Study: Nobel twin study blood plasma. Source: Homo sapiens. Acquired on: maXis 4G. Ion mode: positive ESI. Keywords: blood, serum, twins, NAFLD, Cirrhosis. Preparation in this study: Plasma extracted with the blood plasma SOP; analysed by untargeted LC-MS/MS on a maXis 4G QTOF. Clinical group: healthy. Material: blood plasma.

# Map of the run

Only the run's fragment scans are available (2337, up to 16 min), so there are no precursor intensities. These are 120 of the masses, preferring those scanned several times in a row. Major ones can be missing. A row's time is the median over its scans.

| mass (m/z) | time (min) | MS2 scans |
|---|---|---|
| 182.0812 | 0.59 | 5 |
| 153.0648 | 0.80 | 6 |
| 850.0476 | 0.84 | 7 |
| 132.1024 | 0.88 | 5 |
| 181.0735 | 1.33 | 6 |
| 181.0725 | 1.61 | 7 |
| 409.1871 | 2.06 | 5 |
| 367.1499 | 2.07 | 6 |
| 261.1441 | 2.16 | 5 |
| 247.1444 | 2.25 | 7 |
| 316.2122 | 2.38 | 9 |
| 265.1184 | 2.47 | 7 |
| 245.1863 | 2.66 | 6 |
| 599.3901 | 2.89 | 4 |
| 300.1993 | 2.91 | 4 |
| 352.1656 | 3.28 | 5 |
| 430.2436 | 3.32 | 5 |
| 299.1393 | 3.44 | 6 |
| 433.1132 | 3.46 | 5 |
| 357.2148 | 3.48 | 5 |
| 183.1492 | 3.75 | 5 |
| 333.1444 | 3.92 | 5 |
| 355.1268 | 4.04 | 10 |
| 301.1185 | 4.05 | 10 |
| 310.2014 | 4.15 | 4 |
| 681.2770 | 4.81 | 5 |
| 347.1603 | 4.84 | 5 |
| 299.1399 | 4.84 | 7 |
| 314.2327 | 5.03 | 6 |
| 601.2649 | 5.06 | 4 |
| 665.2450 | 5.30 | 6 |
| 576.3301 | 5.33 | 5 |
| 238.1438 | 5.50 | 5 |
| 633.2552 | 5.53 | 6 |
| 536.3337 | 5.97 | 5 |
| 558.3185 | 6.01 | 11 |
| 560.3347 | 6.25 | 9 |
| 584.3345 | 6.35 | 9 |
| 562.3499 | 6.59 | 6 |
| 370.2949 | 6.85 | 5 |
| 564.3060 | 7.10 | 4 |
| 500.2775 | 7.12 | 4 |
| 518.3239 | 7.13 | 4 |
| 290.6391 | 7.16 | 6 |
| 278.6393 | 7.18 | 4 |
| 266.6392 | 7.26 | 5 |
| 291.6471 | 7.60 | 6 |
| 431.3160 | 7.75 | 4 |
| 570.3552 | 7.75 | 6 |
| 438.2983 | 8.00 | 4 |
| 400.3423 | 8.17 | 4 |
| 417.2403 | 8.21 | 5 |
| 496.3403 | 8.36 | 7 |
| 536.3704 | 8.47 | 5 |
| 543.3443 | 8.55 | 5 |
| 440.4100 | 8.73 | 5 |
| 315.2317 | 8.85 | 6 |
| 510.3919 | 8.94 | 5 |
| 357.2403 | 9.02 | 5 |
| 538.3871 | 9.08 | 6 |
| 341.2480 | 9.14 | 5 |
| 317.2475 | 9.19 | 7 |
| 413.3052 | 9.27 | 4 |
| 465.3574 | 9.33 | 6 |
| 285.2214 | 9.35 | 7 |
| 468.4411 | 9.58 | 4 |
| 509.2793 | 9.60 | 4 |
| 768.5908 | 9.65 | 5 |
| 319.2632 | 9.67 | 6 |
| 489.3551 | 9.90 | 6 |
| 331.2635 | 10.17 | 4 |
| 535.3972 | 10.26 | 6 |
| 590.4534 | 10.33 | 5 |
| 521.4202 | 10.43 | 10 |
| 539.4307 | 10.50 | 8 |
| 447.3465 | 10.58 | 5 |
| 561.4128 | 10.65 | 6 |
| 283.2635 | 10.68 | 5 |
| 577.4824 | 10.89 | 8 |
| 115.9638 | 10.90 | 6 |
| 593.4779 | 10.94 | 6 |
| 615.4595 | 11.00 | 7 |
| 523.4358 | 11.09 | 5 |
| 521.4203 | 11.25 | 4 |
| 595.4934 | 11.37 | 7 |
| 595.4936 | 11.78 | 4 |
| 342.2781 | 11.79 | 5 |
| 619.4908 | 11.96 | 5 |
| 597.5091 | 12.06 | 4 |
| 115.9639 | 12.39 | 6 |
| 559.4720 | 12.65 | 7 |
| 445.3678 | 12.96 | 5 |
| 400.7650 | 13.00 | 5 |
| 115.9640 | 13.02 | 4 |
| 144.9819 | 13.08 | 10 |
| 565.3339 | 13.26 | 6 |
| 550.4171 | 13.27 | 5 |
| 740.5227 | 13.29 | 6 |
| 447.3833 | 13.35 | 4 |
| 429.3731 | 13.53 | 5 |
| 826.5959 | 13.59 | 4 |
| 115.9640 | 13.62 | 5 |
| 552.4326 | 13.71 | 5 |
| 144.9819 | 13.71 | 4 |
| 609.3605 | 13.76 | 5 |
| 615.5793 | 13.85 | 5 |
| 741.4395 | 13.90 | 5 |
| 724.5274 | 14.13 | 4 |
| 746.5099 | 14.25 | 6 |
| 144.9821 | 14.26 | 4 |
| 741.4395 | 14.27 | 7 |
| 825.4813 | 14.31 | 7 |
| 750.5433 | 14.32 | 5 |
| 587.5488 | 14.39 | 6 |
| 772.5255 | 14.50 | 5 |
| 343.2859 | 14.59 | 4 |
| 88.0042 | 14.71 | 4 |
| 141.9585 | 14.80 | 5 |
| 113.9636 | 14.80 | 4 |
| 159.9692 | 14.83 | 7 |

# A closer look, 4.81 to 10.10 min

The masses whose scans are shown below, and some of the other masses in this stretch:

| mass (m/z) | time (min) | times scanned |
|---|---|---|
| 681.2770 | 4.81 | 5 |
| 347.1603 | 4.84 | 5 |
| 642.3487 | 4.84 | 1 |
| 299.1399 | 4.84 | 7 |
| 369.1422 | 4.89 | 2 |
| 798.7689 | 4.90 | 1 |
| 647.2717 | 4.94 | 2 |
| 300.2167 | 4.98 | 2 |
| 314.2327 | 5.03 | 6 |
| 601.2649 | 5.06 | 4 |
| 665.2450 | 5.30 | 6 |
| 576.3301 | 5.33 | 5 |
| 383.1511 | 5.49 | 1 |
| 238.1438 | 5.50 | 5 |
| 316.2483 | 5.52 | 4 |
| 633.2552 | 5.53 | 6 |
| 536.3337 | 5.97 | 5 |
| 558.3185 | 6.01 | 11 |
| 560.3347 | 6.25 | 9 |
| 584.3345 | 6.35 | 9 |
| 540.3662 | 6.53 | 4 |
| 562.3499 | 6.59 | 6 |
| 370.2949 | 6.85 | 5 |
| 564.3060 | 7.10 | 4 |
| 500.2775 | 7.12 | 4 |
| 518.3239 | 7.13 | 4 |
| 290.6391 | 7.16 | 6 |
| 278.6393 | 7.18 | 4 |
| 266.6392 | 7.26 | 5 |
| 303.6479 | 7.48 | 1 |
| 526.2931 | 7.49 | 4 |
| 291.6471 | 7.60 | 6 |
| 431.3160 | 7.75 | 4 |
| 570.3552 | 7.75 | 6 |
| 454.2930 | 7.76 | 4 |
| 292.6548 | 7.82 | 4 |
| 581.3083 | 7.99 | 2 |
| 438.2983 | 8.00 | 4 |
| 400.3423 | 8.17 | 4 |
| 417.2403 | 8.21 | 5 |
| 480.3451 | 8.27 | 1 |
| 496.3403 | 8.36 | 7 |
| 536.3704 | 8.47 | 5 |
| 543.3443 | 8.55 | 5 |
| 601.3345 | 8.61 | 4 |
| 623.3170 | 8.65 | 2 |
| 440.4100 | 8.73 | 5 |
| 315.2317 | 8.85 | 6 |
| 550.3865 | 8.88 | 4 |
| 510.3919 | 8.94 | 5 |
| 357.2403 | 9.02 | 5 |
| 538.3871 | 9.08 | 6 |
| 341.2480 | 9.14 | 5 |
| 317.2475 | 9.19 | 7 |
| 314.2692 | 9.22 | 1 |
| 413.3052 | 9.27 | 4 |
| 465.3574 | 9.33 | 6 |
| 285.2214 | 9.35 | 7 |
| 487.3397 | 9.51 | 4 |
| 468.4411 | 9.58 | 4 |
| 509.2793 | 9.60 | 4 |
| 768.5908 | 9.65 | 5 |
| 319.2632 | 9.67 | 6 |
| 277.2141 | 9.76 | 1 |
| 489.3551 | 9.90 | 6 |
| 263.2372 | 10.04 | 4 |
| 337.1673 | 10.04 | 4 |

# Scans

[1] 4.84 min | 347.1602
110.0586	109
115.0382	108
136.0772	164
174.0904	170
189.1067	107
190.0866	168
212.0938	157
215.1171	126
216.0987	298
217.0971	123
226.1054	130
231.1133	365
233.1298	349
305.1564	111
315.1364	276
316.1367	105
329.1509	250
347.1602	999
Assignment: Ion formula probably C18H23N2O5+. This scan alone may not settle the call.

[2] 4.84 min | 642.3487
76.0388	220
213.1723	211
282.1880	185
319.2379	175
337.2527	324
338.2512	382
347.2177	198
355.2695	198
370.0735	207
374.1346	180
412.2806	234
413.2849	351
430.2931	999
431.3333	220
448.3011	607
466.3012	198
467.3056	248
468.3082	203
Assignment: Ion formula probably C32H52NO12+.

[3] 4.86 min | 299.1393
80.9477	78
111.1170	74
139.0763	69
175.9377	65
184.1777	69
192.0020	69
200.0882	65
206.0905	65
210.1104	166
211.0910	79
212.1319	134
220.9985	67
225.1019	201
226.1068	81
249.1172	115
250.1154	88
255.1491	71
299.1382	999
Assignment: Ion formula probably C17H19N2O3+.

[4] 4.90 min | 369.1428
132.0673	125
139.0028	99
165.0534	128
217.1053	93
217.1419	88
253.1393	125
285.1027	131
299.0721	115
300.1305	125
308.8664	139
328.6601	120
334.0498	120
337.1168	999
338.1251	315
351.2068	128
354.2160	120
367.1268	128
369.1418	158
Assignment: Ion formula probably C18H22N2NaO5+. This ion alone may not settle the call.

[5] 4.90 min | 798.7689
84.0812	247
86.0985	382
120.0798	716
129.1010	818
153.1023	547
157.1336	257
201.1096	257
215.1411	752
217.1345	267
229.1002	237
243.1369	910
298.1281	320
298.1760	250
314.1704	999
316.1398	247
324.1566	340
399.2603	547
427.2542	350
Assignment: Small ions: 157.1336 C8H17N2O+, 153.1023 C8H13N2O+, 84.0812 C5H10N+. No formula scored well. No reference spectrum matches.

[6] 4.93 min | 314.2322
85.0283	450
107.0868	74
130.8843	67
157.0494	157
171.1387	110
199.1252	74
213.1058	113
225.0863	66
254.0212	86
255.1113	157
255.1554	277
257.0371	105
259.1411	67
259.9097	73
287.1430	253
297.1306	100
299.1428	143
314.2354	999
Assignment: Small ions: 157.0494 C7H9O4+, 85.0283 C4H5O2+. No formula scored well. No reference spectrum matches.

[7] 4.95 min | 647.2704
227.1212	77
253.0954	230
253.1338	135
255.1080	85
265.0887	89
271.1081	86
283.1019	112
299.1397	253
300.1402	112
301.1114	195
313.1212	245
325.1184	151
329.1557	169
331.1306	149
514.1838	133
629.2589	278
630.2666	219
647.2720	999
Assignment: Losses from the precursor: H2O to 629.2589. No formula scored well. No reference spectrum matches.

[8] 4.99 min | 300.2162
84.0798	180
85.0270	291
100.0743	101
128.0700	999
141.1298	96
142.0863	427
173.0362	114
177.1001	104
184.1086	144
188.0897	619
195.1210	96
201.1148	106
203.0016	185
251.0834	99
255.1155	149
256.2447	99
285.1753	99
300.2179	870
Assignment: Likely formula C16H29NO4 ([M+H]+, ion C16H30NO4+). This scan alone may not settle the call. Estimated probability 0.74.
Assigned peaks:
- 84.0798: C5H10N+
- 128.0700: C6H10NO2+ (C10H20O2 lost)
- 142.0863: C7H12NO2+ (C9H18O2 lost)
- 300.2179: precursor

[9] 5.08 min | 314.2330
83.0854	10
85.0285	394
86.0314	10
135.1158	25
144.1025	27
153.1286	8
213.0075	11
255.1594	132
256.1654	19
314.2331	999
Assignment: Lipid: CAR 10:1 (C17H31NO4, [M+H]+).
Assigned peaks:
- 85.0285: C4H5O2+
- 144.1025: C7H14NO2+ (C10H18O2 lost)
- 255.1594: C14H23O4+ (C3H9N lost)
- 314.2331: precursor

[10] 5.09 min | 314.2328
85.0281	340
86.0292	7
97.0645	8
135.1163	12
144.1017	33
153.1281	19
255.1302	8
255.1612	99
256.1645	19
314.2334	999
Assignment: Composition C17H32NO4+; not identified further. Estimated probability 1.00. Likely class: Fatty Acyls.
Assigned peaks:
- 85.0281: C4H5O2+
- 144.1017: C7H14NO2+ (C10H18O2 lost)
- 153.1281: C10H17O+ (C7H15NO3 lost)
- 314.2334: precursor

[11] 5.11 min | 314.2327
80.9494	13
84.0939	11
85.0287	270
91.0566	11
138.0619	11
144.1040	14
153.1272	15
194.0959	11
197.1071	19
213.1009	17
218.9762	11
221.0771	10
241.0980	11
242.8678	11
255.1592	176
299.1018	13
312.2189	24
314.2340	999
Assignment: Composition C17H32NO4+; not identified further. Estimated probability 0.99. Likely class: Fatty Acyls.
Assigned peaks:
- 85.0287: C4H5O2+
- 153.1272: C10H17O+ (C7H15NO3 lost)
- 255.1592: C14H23O4+ (C3H9N lost)
- 314.2340: precursor

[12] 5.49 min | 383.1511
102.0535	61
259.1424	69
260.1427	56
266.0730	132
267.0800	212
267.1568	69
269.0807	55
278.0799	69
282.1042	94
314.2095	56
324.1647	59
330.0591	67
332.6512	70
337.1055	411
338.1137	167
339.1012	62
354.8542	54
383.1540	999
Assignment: Ion formula probably C22H24ClN2O2+. This scan alone may not settle the call.

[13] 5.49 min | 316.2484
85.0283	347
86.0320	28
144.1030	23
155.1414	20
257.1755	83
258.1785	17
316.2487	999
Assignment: acylcarnitine; CAR 10:0; C17H33NO4; [M+H]+. Branching and the place of the chain on the backbone are not determined.
Assigned peaks:
- 85.0283: C4H5O2+
- 257.1755: C14H25O4+ (C3H9N lost)
- 316.2487: precursor

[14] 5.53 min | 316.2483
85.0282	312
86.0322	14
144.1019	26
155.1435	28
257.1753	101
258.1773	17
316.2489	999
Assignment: Lipid: CAR 10:0 (C17H33NO4, [M+H]+).
Assigned peaks:
- 85.0282: C4H5O2+
- 144.1019: C7H14NO2+ (C10H20O2 lost)
- 155.1435: C10H19O+ (C7H15NO3 lost)
- 257.1753: C14H25O4+ (C3H9N lost)
- 316.2489: precursor

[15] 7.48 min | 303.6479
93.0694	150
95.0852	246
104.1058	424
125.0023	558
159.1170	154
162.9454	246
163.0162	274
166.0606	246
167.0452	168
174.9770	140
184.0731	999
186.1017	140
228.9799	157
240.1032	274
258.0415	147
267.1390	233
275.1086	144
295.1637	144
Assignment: Small ions: 95.0852 C7H11+, 93.0694 C7H9+. No formula scored well. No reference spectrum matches.

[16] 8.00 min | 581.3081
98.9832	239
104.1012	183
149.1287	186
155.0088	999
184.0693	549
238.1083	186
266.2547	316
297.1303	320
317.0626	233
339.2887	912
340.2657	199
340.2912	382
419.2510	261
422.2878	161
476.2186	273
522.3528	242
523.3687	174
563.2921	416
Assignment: Small ions: 149.1287 C6H17N2O2+. No formula scored well. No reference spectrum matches.

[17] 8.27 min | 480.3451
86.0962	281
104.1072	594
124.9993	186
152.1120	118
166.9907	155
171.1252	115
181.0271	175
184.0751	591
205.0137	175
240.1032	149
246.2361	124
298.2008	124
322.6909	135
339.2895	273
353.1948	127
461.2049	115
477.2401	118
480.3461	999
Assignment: Likely formula C24H50NO6P ([M+H]+, ion C24H51NO6P+).

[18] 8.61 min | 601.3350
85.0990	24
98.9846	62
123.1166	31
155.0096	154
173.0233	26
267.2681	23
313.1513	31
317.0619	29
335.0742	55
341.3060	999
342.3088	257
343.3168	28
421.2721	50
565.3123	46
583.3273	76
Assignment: Probably LPI 18:0, C27H53O12P, as [M+H]+. Estimated probability 0.77.
Assigned peaks:
- 98.9846: H4O4P+
- 155.0096: C3H8O5P+
- 335.0742: C9H20O11P+
- 341.3060: C21H41O3+
- 421.2721: C21H42O6P+ (C6H12O6 lost)
- 565.3123: C27H50O10P+ (2 H2O lost)

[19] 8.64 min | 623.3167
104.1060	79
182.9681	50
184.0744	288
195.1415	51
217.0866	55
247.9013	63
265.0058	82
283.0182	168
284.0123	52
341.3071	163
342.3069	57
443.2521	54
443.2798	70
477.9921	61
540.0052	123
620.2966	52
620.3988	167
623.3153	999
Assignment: Comes out with scan 18, and together they fit one molecule, C27H53O12P, as [M+H]+ there and [M+Na]+ here. From this scan alone: Losses from the precursor: C6H12O6 to 443.2521. No formula scored well. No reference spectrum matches.

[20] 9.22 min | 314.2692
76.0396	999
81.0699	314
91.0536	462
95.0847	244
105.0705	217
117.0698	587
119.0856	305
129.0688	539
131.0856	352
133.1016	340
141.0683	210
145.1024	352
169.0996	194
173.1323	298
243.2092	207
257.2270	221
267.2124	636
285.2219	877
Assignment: Ion formula probably C18H36NO3+. This scan alone may not settle the call.

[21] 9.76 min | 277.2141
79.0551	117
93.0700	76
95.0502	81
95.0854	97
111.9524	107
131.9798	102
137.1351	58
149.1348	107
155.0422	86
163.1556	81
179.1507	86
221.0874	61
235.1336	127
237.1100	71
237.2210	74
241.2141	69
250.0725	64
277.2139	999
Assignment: Composition C16H30NaO2+; not identified further. This ion alone may not settle the call.

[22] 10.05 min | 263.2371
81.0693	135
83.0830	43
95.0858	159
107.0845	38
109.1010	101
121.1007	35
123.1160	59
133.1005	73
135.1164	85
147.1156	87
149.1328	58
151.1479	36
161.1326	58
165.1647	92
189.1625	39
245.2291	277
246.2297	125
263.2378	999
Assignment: Composition C18H31O+; not identified further. Estimated probability 1.00. Likely class: Fatty Acyls. May be an in-source fragment.
Assigned peaks:
- 81.0693: C6H9+ (C12H22O lost)
- 95.0858: C7H11+ (C11H20O lost)
- 109.1010: C8H13+ (C10H18O lost)
- 121.1007: C9H13+ (C9H18O lost)
- 123.1160: C9H15+ (C9H16O lost)
- 133.1005: C10H13+ (C8H18O lost)
- 135.1164: C10H15+ (C8H16O lost)
- 149.1328: C11H17+ (C7H14O lost)
- 151.1479: C11H19+ (C7H12O lost)
- 161.1326: C12H17+ (C6H14O lost)
- 165.1647: C12H21+ (C6H10O lost)
- 263.2378: precursor

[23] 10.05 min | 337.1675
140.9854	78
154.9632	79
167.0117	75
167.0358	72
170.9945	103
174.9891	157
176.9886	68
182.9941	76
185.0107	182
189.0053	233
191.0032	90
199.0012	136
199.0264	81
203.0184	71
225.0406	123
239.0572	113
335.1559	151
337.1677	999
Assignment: Likely metal adduct ion. This scan alone may not settle the call. Estimated probability 0.86.

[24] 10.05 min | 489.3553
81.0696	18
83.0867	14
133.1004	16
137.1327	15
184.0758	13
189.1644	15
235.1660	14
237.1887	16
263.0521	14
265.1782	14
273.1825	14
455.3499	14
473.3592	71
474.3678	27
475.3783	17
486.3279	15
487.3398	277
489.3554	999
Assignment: Ion formula probably C28H50NaO5+.

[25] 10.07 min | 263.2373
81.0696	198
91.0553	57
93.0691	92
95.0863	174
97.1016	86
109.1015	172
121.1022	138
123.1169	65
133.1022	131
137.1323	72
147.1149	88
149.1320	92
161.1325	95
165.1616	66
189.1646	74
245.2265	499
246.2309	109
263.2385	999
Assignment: Losses from the precursor: H2O to 245.2265. Small ions: 161.1325 C12H17+, 149.1320 C11H17+, 137.1323 C10H17+, 123.1169 C9H15+, 109.1015 C8H13+, 97.1016 C7H13+, 81.0696 C6H9+. No formula scored well. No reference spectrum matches.

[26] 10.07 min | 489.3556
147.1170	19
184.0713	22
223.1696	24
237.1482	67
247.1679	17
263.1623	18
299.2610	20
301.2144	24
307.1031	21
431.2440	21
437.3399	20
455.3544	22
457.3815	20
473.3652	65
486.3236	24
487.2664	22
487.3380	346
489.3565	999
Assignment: Ion formula probably C28H50NaO5+. This scan alone may not settle the call.

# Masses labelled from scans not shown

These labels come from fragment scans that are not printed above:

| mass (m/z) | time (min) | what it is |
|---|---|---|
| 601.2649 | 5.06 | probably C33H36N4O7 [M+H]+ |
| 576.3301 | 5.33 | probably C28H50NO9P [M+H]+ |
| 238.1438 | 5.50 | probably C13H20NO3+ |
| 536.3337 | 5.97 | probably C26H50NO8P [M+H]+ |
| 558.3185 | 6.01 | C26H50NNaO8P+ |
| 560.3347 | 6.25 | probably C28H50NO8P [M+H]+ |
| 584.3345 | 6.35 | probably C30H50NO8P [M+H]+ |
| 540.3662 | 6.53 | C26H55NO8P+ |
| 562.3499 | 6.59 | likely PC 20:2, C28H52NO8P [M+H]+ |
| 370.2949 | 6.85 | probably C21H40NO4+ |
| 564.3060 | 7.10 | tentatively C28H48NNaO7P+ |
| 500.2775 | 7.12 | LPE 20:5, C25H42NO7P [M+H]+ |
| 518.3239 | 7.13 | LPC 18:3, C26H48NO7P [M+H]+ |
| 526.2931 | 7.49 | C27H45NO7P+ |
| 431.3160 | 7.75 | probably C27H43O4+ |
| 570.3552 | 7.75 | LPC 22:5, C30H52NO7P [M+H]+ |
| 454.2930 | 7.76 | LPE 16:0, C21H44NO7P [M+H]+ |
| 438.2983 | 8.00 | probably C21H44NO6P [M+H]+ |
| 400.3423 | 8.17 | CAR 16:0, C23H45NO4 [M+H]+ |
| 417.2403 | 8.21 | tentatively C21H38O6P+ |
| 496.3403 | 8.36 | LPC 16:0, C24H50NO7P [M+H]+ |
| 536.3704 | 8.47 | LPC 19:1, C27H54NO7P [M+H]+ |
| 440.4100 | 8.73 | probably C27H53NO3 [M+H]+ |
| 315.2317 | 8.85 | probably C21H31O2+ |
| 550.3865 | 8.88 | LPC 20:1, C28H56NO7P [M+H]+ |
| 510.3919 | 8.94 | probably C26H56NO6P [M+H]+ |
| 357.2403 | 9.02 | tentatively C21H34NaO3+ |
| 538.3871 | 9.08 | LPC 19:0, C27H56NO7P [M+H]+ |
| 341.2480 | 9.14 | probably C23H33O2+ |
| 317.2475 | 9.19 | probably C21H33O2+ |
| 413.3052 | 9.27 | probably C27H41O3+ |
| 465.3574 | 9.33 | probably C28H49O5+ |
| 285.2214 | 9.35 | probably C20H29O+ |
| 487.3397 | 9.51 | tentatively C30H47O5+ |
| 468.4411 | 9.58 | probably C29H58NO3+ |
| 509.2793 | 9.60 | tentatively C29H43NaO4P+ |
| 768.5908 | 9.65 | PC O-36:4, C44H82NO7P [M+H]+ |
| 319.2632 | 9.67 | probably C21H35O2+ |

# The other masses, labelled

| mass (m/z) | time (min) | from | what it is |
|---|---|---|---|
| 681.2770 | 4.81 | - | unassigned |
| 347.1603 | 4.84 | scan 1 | tentatively C18H23N2O5+ |
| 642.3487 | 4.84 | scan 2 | tentatively C32H52NO12+ |
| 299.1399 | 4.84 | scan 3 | tentatively C17H19N2O3+ |
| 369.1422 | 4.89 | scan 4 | tentatively C18H22N2NaO5+ |
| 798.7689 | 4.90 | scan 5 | unassigned |
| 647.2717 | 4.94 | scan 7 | unassigned |
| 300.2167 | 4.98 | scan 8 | probably C16H29NO4 [M+H]+ |
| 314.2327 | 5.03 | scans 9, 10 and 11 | CAR 10:1, C17H31NO4 [M+H]+ |
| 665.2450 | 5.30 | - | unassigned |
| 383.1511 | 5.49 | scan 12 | tentatively C22H24ClN2O2+ |
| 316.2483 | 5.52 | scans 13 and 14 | CAR 10:0, C17H33NO4 [M+H]+ |
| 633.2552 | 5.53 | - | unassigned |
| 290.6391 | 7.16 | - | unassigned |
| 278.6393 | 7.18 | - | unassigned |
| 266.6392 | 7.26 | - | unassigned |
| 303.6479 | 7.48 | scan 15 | unassigned |
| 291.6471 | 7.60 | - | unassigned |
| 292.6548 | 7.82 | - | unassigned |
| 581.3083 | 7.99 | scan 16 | unassigned |
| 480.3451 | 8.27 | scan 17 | probably C24H50NO6P [M+H]+ |
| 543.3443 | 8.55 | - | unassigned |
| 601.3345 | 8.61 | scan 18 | likely LPI 18:0, C27H53O12P [M+H]+ |
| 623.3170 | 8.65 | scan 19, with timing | probably [M+Na]+ of the molecule that gives 601.3345 (likely LPI 18:0) |
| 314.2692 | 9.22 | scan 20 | tentatively C18H36NO3+ |
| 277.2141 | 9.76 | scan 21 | probably C16H30NaO2+ |
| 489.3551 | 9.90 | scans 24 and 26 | tentatively C28H50NaO5+ |
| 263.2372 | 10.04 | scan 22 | C18H31O+ |
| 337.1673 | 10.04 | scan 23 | probably a metal adduct ion |

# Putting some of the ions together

- At 8.61 min, 2 masses probably come from one molecule, likely LPI 18:0 (C27H53O12P): 601.3345 [M+H]+ and 623.3170 [M+Na]+.